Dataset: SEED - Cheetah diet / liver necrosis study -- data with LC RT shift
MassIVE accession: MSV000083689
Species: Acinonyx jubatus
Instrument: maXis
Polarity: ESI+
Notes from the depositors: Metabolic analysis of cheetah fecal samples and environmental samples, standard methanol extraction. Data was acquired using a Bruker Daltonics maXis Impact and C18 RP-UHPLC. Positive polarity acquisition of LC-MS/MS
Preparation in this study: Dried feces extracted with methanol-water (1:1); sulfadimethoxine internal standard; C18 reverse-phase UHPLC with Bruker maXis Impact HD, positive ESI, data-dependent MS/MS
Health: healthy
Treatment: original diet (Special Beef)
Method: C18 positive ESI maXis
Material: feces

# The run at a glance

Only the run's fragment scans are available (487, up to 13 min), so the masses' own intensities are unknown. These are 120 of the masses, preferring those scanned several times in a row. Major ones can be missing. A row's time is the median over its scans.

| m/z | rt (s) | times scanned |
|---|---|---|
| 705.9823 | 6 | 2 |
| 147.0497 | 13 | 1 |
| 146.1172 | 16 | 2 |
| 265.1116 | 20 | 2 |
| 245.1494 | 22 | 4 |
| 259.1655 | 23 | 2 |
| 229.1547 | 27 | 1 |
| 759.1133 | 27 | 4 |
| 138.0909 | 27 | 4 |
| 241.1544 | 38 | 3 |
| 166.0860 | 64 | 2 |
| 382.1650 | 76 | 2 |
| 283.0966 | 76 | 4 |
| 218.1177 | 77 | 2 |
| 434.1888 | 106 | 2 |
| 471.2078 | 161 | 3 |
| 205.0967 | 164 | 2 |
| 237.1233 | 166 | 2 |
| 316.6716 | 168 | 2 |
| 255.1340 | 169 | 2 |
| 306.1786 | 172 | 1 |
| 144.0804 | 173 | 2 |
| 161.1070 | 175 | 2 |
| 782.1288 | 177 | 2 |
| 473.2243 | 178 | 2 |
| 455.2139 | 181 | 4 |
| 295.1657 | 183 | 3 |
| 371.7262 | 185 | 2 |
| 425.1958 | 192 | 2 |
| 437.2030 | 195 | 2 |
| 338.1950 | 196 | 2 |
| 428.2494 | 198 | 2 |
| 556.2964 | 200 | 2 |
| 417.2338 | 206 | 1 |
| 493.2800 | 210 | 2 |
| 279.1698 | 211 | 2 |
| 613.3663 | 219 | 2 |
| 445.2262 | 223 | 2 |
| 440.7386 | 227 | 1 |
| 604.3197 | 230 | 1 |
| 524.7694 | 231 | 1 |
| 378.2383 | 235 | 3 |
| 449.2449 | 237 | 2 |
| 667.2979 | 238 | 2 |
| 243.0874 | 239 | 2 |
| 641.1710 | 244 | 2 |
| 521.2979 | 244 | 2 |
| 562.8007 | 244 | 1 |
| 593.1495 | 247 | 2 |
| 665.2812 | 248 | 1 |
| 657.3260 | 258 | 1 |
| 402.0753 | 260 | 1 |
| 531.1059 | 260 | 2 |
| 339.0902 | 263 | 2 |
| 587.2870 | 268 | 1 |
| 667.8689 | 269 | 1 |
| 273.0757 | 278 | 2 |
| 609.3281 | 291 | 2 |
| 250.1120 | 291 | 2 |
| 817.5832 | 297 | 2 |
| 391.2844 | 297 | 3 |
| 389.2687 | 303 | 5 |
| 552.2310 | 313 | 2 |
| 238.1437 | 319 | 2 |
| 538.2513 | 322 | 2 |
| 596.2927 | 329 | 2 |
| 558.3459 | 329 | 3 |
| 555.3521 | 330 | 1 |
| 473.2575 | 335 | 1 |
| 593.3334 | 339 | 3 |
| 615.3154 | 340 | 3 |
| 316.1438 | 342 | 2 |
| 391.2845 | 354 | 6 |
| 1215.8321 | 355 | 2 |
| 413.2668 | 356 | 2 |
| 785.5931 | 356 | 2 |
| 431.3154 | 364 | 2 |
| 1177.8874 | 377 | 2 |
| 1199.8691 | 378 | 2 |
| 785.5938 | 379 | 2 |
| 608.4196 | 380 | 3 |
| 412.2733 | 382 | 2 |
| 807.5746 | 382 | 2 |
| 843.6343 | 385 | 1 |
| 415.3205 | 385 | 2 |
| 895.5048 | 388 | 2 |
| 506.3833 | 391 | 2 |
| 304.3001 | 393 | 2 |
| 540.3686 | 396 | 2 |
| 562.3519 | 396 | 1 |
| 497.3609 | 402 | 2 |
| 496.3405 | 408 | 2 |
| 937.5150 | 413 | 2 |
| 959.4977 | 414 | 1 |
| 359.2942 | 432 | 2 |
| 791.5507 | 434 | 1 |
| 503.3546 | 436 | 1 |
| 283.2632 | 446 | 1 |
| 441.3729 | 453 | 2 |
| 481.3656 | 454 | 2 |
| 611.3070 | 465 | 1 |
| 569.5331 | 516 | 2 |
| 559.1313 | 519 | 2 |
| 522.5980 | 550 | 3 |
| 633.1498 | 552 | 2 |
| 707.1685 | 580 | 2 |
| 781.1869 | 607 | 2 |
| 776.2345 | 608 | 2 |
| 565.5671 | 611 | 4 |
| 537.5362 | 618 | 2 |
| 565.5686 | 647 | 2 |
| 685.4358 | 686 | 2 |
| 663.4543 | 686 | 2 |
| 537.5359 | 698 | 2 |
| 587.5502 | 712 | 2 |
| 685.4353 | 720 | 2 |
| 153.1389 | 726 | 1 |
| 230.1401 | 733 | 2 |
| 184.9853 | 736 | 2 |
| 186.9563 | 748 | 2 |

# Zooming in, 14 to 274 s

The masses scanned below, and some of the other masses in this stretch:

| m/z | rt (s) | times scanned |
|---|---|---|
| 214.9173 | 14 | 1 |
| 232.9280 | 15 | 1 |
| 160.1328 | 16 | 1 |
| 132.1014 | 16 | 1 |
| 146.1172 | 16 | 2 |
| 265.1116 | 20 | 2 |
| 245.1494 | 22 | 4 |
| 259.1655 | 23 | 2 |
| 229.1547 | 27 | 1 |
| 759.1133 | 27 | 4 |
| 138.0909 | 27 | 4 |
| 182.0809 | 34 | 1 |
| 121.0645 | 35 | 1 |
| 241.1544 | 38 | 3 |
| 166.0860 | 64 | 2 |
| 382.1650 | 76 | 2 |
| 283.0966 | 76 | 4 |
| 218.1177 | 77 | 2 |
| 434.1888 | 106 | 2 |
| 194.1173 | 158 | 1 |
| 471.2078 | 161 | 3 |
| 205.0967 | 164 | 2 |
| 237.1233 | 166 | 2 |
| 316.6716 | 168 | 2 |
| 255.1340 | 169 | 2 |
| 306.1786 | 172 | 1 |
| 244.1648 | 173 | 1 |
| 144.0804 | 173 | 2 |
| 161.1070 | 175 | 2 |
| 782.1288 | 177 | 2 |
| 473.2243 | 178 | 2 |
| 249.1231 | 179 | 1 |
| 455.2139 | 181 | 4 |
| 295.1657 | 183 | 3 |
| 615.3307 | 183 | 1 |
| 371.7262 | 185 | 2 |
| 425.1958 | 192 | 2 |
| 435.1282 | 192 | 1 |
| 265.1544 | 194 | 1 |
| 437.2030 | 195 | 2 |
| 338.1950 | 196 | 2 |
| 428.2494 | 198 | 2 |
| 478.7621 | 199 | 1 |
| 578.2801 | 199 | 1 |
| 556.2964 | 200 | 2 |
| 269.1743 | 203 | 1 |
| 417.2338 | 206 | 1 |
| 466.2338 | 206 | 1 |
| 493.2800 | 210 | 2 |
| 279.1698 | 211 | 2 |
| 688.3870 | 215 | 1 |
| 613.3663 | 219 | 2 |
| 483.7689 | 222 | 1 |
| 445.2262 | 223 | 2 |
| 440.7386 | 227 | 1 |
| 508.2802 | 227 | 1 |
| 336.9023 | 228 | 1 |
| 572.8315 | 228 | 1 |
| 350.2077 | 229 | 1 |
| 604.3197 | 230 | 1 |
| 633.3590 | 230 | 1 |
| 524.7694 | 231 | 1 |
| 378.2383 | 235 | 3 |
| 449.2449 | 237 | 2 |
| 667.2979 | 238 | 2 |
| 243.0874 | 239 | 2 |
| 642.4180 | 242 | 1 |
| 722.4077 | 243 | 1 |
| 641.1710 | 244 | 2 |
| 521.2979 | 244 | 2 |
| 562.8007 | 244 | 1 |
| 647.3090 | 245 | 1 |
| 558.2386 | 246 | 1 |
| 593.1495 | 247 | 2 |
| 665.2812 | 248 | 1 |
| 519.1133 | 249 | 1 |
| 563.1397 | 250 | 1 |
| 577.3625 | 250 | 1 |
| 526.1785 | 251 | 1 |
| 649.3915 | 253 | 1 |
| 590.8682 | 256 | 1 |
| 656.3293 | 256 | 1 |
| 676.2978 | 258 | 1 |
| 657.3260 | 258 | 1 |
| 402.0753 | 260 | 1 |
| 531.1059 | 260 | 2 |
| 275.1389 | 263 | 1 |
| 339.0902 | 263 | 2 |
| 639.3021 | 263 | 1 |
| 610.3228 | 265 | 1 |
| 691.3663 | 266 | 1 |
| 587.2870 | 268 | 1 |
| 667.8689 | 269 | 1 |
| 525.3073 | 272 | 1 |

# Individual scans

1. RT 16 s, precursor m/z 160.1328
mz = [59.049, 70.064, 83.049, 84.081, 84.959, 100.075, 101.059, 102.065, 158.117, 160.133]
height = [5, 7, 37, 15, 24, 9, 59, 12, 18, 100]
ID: Composition C8H18NO2+; not identified further.

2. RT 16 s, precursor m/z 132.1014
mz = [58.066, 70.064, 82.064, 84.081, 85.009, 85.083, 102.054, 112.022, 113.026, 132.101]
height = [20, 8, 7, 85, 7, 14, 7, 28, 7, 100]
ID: Assigned product ions: 102.054 C4H8NO2+, 84.081 C5H10N+. Composition C6H14NO2+; not identified further.

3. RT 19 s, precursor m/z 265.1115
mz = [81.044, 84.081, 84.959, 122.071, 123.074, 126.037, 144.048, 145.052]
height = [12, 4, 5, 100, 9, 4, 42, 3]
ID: Peaks explained: 144.048 C6H10NOS+, 126.037 C6H8NS+, 122.071 C6H8N3+, 81.044 C4H5N2+. [M]+, C12H17N4OS, Cc1ncc(C[n+]2csc(CCO)c2C)c(=N)[nH]1, Thiamine [level 2]

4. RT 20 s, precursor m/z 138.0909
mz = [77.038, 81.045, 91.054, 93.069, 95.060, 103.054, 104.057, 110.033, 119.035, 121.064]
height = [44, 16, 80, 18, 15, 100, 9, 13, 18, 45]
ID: Composition C8H12NO+; not identified further. Class: Benzene and substituted derivatives.

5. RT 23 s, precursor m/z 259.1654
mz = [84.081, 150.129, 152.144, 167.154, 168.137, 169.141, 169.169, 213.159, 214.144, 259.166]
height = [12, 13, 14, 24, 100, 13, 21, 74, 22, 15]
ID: Assigned ions: 213.159 C11H21N2O2+, 168.137 C10H18NO+. C12H23N2O4+; most likely C12H22N2O4 as [M+H]+. No structure assigned.

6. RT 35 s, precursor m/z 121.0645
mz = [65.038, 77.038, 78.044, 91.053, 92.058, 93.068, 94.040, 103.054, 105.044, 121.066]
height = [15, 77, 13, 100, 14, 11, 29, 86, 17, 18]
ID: Composition C8H9O+; not identified further.

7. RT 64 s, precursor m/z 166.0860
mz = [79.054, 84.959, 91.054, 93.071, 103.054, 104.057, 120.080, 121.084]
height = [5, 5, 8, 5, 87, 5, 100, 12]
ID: [M+H]+ of Phenylalanine (C9H11NO2); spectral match. OC(=O)C(N)Cc1ccccc1

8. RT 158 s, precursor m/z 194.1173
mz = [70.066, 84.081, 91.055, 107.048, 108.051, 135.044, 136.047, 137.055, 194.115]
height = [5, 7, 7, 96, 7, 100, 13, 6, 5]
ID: Composition C11H16NO2+; not identified further.
Possible structures (probability): (4-carboxyphenyl)methyl-trimethylazanium, C[N+](C)(C)Cc1ccc(C(=O)O)cc1 as [M]+ (0.14); 2-phenyl-2-(trimethylazaniumyl)acetate, C[N+](C)(C)C(C(=O)[O-])c1ccccc1 as [M+H]+ (0.03); C[N+](C)(C)CC(=O)c1ccc(O)cc1 as [M]+ (in silico) (0.03); not listed (0.80)

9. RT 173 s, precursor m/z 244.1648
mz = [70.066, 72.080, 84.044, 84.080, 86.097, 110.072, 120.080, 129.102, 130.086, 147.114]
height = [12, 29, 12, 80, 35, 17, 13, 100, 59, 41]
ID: C11H22N3O3+; most likely C11H21N3O3 as [M+H]+. No structure assigned.
Possible structures for C11H21N3O3 [M+H]+ (probability): prolyllysine, NCCCCC(NC(=O)C1CCCN1)C(=O)O (0.16); not listed (0.84)

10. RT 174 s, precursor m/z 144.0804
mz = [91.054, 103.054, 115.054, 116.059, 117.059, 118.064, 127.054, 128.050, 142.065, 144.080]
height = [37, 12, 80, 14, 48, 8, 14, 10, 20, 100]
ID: Composition C10H10N+; not identified further. Class: Indoles and derivatives.

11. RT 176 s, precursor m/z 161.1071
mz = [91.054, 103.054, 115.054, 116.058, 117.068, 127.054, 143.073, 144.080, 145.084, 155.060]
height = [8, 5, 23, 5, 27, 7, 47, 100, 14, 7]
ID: Assigned product ions: 144.080 C10H10N+, 115.054 C9H7+, 103.054 C8H7+, 91.054 C7H7+. [M+H]+ of C10H12N2, probably Tryptamine, NCCc1c[nH]c2ccccc12.
Possible structures for C10H12N2 [M+H]+ (probability): Tryptamine, NCCc1c[nH]c2ccccc12 (0.83); not listed (0.17)

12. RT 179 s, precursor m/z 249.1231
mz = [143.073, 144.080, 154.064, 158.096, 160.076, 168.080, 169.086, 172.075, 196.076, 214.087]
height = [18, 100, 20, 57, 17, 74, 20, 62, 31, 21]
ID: C13H17N2O3+; most likely C13H16N2O3 as [M+H]+. No structure assigned.
Possible structures for C13H16N2O3 [M+H]+ (probability): 2-amino-3-[2-(2-hydroxyethyl)-1H-indol-3-yl]propanoic acid, NC(Cc1c(CCO)[nH]c2ccccc12)C(=O)O (0.26); NC(CC12COCC1Nc1ccccc12)C(=O)O (0.06); NC(CC12CCOC1Nc1ccccc12)C(=O)O (0.04); NC(CC12OCCC1Nc1ccccc12)C(=O)O (0.04); not listed (0.60)

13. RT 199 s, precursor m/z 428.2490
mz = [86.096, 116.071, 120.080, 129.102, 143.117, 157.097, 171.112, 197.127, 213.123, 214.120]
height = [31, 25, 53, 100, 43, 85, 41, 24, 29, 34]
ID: C19H34N5O6+; most likely C19H33N5O6 as [M+H]+. No structure assigned.

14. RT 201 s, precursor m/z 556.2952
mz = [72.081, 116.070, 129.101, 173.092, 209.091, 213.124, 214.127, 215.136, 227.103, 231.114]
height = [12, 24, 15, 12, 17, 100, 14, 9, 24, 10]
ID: Fragments: 227.103 C10H15N2O4+, 213.124 C10H17N2O3+, 116.070 C5H10NO2+. C25H42N5O9+; most likely C25H41N5O9 as [M+H]+. No structure assigned.
Possible structures for C25H41N5O9 [M+H]+ (probability): CC(=O)NC(C(=O)NC(C(=O)NC(C(=O)N1CCCC1C(=O)N1CCCC1C(=O)O)C(C)C)C(C)O)C(C)O (in silico) (0.21); not listed (0.79)

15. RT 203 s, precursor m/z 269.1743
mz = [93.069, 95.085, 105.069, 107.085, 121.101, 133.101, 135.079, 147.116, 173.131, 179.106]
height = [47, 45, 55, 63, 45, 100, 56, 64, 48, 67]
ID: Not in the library, but it fragments like artemisinin (CC1CCC2C(C)C(=O)OC3OC4(C)CCC1C32OO4) offset by -13.9793 = +H2 -O. (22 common, 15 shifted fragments) So [M+H]+ of C15H24O4. Most simply a carbonyl reduced to CH2, position undetermined. The link is tentative.

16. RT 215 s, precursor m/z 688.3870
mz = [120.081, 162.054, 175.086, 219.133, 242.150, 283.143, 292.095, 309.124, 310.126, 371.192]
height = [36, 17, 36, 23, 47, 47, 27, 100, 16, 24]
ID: Best ion formula, uncertain: C30H54N7O11+.

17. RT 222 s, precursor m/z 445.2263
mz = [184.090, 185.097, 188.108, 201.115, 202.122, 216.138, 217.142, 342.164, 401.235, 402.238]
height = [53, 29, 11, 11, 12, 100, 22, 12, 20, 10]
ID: Formula candidates: C23H33N4O3S+ 0.13. Precursor loses CO2 to 401.235.

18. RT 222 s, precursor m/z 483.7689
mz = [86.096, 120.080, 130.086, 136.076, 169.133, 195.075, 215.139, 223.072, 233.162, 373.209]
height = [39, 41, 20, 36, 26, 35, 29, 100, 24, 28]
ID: By mass alone: 136.076 C8H10NO+, 130.086 C6H12NO2+, 86.096 C5H12N+.

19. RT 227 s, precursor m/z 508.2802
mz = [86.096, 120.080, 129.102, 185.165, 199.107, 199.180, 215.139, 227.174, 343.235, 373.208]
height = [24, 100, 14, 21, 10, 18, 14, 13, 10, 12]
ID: Formula candidates: C29H38N3O5+ 0.23. By mass alone: 120.080 C8H10N+, 86.096 C5H12N+.

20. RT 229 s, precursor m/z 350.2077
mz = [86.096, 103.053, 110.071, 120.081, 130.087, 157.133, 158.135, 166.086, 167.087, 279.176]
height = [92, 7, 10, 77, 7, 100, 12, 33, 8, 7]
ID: [M+H]+ of C18H27N3O4; a weak lead is Ile-Ala-Phe, CCC(C)C(N)C(=O)NC(C)C(=O)NC(Cc1ccccc1)C(=O)O or something close to it.

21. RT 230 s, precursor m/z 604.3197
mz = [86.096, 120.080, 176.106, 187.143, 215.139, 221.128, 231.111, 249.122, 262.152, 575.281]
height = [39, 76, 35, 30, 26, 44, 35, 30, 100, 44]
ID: By mass alone: 120.080 C8H10N+, 86.096 C5H12N+.

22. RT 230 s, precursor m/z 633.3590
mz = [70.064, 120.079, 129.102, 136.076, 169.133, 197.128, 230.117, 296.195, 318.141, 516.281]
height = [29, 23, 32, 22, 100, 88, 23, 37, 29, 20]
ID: Fragment formulas: 197.128 C10H17N2O2+, 169.133 C9H17N2O+. C31H49N6O8+; most likely C31H48N6O8 as [M+H]+. No structure assigned. Class: Polypeptides.
Possible structures for C31H48N6O8 [M+H]+ (probability): CC(C)C(NC(=O)C(NC(=O)C(NC(=O)C1CCCN1C(=O)C(Cc1ccc(O)cc1)NC(=O)CN)C(C)C)C(C)C)C(=O)O (in silico) (0.20); not listed (0.80)

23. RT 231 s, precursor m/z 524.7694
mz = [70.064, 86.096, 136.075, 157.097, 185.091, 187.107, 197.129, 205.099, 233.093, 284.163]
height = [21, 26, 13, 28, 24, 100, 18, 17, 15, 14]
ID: By mass alone: 86.096 C5H12N+, 70.064 C4H8N+.

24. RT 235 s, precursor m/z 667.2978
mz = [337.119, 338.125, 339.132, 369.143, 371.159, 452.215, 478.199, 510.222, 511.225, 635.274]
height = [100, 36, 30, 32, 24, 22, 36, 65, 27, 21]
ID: Best ion formula, uncertain: C34H43N4O10+.

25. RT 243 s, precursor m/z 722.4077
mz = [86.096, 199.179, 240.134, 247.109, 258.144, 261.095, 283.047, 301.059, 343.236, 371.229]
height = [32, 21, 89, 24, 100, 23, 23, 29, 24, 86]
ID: Peaks explained: 240.134 C11H18N3O3+, 86.096 C5H12N+. C34H56N7O10+; most likely C34H55N7O10 as [M+H]+. No structure assigned. Class: Polypeptides.

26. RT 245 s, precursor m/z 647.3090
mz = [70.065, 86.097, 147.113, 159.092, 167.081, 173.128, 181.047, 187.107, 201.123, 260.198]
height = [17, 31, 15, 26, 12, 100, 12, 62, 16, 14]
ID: By mass alone: 147.113 C6H15N2O2+, 86.097 C5H12N+, 70.065 C4H8N+.

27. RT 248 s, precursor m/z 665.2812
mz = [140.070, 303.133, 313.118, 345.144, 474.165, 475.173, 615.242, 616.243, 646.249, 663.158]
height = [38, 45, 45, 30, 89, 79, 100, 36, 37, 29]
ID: Fragment formulas: 615.242 C33H35N4O8+, 474.165 C26H24N3O6+, 313.118 C17H17N2O4+. C34H41N4O10+; most likely C34H40N4O10 as [M+H]+. No structure assigned. Class: Tetrapyrroles and derivatives.

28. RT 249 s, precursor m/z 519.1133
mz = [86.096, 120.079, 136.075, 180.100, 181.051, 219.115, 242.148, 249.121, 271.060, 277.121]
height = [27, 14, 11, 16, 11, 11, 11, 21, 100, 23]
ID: By mass alone: 86.096 C5H12N+.

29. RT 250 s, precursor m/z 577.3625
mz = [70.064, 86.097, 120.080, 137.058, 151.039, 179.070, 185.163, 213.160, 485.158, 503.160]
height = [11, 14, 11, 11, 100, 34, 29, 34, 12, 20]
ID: By mass alone: 120.080 C8H10N+, 86.097 C5H12N+, 70.064 C4H8N+.

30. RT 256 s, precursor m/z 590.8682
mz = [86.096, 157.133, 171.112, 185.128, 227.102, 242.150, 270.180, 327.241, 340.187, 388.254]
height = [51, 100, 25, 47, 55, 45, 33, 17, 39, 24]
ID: By mass alone: 157.133 C8H17N2O+, 86.096 C5H12N+.

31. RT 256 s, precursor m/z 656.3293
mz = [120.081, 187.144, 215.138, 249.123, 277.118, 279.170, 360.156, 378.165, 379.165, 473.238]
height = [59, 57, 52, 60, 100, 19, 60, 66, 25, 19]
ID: C33H46N5O9+; most likely C33H45N5O9 as [M+H]+. No structure assigned.
Possible structures for C33H45N5O9 [M+H]+ (probability): CCC(C)C(NC(=O)C(NC(=O)C(CCC(=O)O)NC(=O)C(N)Cc1ccccc1)C(C)O)C(=O)NC(Cc1ccccc1)C(=O)O (in silico) (0.12); CC(C)CC(NC(=O)C(NC(=O)C(CCC(=O)O)NC(=O)C(N)Cc1ccccc1)C(C)O)C(=O)NC(Cc1ccccc1)C(=O)O (in silico) (0.07); not listed (0.81)

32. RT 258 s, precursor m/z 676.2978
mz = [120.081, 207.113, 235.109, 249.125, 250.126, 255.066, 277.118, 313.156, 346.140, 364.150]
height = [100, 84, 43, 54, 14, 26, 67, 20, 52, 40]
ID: C35H42N5O9+; most likely C35H41N5O9 as [M+H]+. No structure assigned. Class: Carboxylic acids and derivatives.
Possible structures for C35H41N5O9 [M+H]+ (probability): NC(Cc1ccccc1)C(=O)NC(CCC(=O)O)C(=O)NC(CO)C(=O)NC(Cc1ccccc1)C(=O)NC(Cc1ccccc1)C(=O)O (in silico) (0.13); NC(CCC(=O)O)C(=O)NC(Cc1ccccc1)C(=O)NC(CO)C(=O)NC(Cc1ccccc1)C(=O)NC(Cc1ccccc1)C(=O)O (in silico) (0.05); not listed (0.82)

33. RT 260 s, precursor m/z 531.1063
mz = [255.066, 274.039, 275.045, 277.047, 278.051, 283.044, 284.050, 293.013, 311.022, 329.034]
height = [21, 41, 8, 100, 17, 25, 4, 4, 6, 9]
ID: Composition C30H20NaO8+; not identified further.

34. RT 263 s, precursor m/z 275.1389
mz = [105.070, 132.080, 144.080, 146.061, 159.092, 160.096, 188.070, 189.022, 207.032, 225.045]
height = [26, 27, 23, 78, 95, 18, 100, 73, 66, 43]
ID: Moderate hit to C4:0 N-Acyl Tryptophan, [nH]1cc(CC(NC(=O)CCC)C(=O)O)c2ccccc12; C15H18N2O3 as [M+H]+. The formula is firmer than the structure.

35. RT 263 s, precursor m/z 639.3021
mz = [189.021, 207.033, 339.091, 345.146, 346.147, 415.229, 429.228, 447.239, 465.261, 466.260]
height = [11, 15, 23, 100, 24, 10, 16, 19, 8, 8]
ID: C33H43N4O9+; most likely C33H42N4O9 as [M+H]+. No structure assigned. This scan alone may not settle the call.

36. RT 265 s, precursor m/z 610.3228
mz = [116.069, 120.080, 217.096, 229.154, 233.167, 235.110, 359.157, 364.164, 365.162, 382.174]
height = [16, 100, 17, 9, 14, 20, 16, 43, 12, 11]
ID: C32H44N5O7+; most likely C32H43N5O7 as [M+H]+. No structure assigned.
Possible structures for C32H43N5O7 [M+H]+ (probability): CC(C)CC(NC(=O)C(Cc1ccccc1)NC(=O)C(CO)NC(=O)C(N)Cc1ccccc1)C(=O)N1CCCC1C(=O)O (in silico) (0.14); CCC(C)C(NC(=O)C(Cc1ccccc1)NC(=O)C(CO)NC(=O)C(N)Cc1ccccc1)C(=O)N1CCCC1C(=O)O (in silico) (0.10); not listed (0.76)

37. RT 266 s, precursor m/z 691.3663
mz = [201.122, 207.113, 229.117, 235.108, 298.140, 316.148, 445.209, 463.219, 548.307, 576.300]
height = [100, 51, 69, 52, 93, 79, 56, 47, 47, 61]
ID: C33H51N6O10+; most likely C33H50N6O10 as [M+H]+. No structure assigned.
Possible structures for C33H50N6O10 [M+H]+ (probability): CCC(C)C(NC(=O)C(Cc1ccccc1)NC(=O)C(CO)NC(=O)C(CC(C)C)NC(=O)C(N)CC(=O)O)C(=O)N1CCCC1C(=O)O (in silico) (0.07); CCC(C)C(NC(=O)C(N)CC(=O)O)C(=O)NC(CO)C(=O)NC(Cc1ccccc1)C(=O)NC(C(=O)N1CCCC1C(=O)O)C(C)CC (in silico) (0.04); not listed (0.89)

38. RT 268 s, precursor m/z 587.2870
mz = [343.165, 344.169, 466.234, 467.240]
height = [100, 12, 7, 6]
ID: Peaks explained: 466.234 C26H32N3O5+, 343.165 C19H23N2O4+. C33H39N4O6+; most likely C33H38N4O6 as [M+H]+. No structure assigned. Class: Tetrapyrroles and derivatives.
Possible structures for C33H38N4O6 [M+H]+ (probability): C=CC1=C(C)C(Cc2[nH]c(C=C3N=C(CC4NC(=O)C(C)=C4C=C)C(C)=C3CCC(=O)O)c(CCC(=O)O)c2C)NC1=O (in silico) (0.13); not listed (0.87)

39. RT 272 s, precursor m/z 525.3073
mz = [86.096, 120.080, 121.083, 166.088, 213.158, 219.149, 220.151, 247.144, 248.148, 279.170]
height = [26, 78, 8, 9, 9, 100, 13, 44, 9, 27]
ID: Composition C29H41N4O5+; not identified further. Class: Polypeptides.

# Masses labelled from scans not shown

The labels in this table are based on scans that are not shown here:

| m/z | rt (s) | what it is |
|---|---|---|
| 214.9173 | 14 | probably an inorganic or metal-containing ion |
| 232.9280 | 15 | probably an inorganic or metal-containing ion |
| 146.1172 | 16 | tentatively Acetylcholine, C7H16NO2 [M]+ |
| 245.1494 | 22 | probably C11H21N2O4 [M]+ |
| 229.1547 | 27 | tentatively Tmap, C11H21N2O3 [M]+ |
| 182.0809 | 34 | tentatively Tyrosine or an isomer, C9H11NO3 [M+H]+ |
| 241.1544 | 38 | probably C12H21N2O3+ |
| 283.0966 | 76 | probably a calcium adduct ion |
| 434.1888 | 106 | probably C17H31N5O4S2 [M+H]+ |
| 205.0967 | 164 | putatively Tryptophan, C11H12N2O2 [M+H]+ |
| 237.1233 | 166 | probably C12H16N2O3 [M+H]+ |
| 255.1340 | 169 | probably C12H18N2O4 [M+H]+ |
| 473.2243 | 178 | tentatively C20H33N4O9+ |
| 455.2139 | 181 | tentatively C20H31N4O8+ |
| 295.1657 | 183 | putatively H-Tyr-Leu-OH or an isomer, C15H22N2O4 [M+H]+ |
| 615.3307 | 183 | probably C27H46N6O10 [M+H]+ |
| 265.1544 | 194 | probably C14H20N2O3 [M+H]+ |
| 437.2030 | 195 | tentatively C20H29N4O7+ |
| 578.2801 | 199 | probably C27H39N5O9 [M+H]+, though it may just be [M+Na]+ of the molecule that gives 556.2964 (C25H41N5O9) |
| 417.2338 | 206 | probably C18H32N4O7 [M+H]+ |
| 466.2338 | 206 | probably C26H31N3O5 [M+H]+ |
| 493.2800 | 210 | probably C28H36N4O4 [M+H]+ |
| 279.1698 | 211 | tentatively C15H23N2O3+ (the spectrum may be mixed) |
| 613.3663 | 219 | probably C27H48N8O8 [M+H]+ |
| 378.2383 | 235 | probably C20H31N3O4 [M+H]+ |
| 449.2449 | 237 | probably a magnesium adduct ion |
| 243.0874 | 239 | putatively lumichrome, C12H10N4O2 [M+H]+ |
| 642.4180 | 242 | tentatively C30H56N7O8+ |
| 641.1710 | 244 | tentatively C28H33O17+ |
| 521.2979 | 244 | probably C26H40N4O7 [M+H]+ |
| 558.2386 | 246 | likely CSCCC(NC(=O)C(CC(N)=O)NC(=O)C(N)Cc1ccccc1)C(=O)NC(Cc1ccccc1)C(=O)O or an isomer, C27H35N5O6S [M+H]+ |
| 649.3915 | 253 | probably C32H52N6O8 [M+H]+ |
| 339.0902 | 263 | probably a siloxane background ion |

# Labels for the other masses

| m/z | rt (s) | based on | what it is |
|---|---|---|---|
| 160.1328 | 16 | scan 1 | C8H18NO2+ |
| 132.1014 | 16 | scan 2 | C6H14NO2+ |
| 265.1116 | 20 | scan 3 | putatively Thiamine, C12H17N4OS [M]+ |
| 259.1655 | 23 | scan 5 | probably C12H22N2O4 [M+H]+ |
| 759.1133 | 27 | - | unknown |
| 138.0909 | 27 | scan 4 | C8H12NO+ |
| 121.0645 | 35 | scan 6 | C8H9O+ |
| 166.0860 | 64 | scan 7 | putatively Phenylalanine, C9H11NO2 [M+H]+ |
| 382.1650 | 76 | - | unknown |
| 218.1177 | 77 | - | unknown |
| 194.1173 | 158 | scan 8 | C11H16NO2+ |
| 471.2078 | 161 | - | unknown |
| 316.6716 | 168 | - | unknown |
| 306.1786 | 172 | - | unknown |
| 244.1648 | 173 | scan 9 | probably C11H21N3O3 [M+H]+ |
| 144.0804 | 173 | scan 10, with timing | probably [M+H-NH3]+ of the molecule that gives 161.1070 (likely Tryptamine) |
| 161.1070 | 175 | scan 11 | likely Tryptamine, C10H12N2 [M+H]+ |
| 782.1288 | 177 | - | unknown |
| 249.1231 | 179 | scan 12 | probably C13H16N2O3 [M+H]+ |
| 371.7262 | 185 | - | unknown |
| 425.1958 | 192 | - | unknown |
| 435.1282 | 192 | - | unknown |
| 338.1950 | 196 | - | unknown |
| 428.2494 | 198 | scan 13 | probably C19H33N5O6 [M+H]+ |
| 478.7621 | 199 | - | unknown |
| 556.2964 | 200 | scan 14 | probably C25H41N5O9 [M+H]+ |
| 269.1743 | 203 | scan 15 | probably C15H24O4 [M+H]+ |
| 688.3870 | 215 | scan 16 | tentatively C30H54N7O11+ |
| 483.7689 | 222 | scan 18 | unknown |
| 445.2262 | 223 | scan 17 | unknown |
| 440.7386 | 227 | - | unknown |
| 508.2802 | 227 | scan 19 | unknown |
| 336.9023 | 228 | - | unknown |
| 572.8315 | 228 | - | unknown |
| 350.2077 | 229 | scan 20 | tentatively Ile-Ala-Phe or an isomer, C18H27N3O4 [M+H]+ |
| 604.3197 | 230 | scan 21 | unknown |
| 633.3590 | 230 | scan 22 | probably C31H48N6O8 [M+H]+ |
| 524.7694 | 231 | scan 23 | unknown |
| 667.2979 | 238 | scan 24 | tentatively C34H43N4O10+ |
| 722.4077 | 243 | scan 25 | probably C34H55N7O10 [M+H]+ |
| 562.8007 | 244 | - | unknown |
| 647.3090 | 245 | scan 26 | unknown |
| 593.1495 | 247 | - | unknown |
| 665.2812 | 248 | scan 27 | probably C34H40N4O10 [M+H]+ |
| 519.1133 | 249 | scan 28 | unknown |
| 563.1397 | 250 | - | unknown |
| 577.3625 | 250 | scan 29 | unknown |
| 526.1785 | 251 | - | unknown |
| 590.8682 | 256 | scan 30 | unknown |
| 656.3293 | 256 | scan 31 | probably C33H45N5O9 [M+H]+ |
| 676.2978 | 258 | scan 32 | probably C35H41N5O9 [M+H]+ |
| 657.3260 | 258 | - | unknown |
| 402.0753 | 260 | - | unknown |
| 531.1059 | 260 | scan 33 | C30H20NaO8+ |
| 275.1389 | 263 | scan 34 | tentatively C4:0 N-Acyl Tryptophan or an isomer, C15H18N2O3 [M+H]+ |
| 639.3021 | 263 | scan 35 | probably C33H42N4O9 [M+H]+ |
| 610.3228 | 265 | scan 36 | probably C32H43N5O7 [M+H]+ |
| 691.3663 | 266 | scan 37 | probably C33H50N6O10 [M+H]+ |
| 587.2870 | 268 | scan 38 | probably C33H38N4O6 [M+H]+ |
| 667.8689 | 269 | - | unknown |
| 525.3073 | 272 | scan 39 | C29H41N4O5+ |

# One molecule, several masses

- At 175 s, 2 masses probably come from one molecule, likely Tryptamine (C10H12N2): 161.1070 [M+H]+ and 144.0804 [M+H-NH3]+.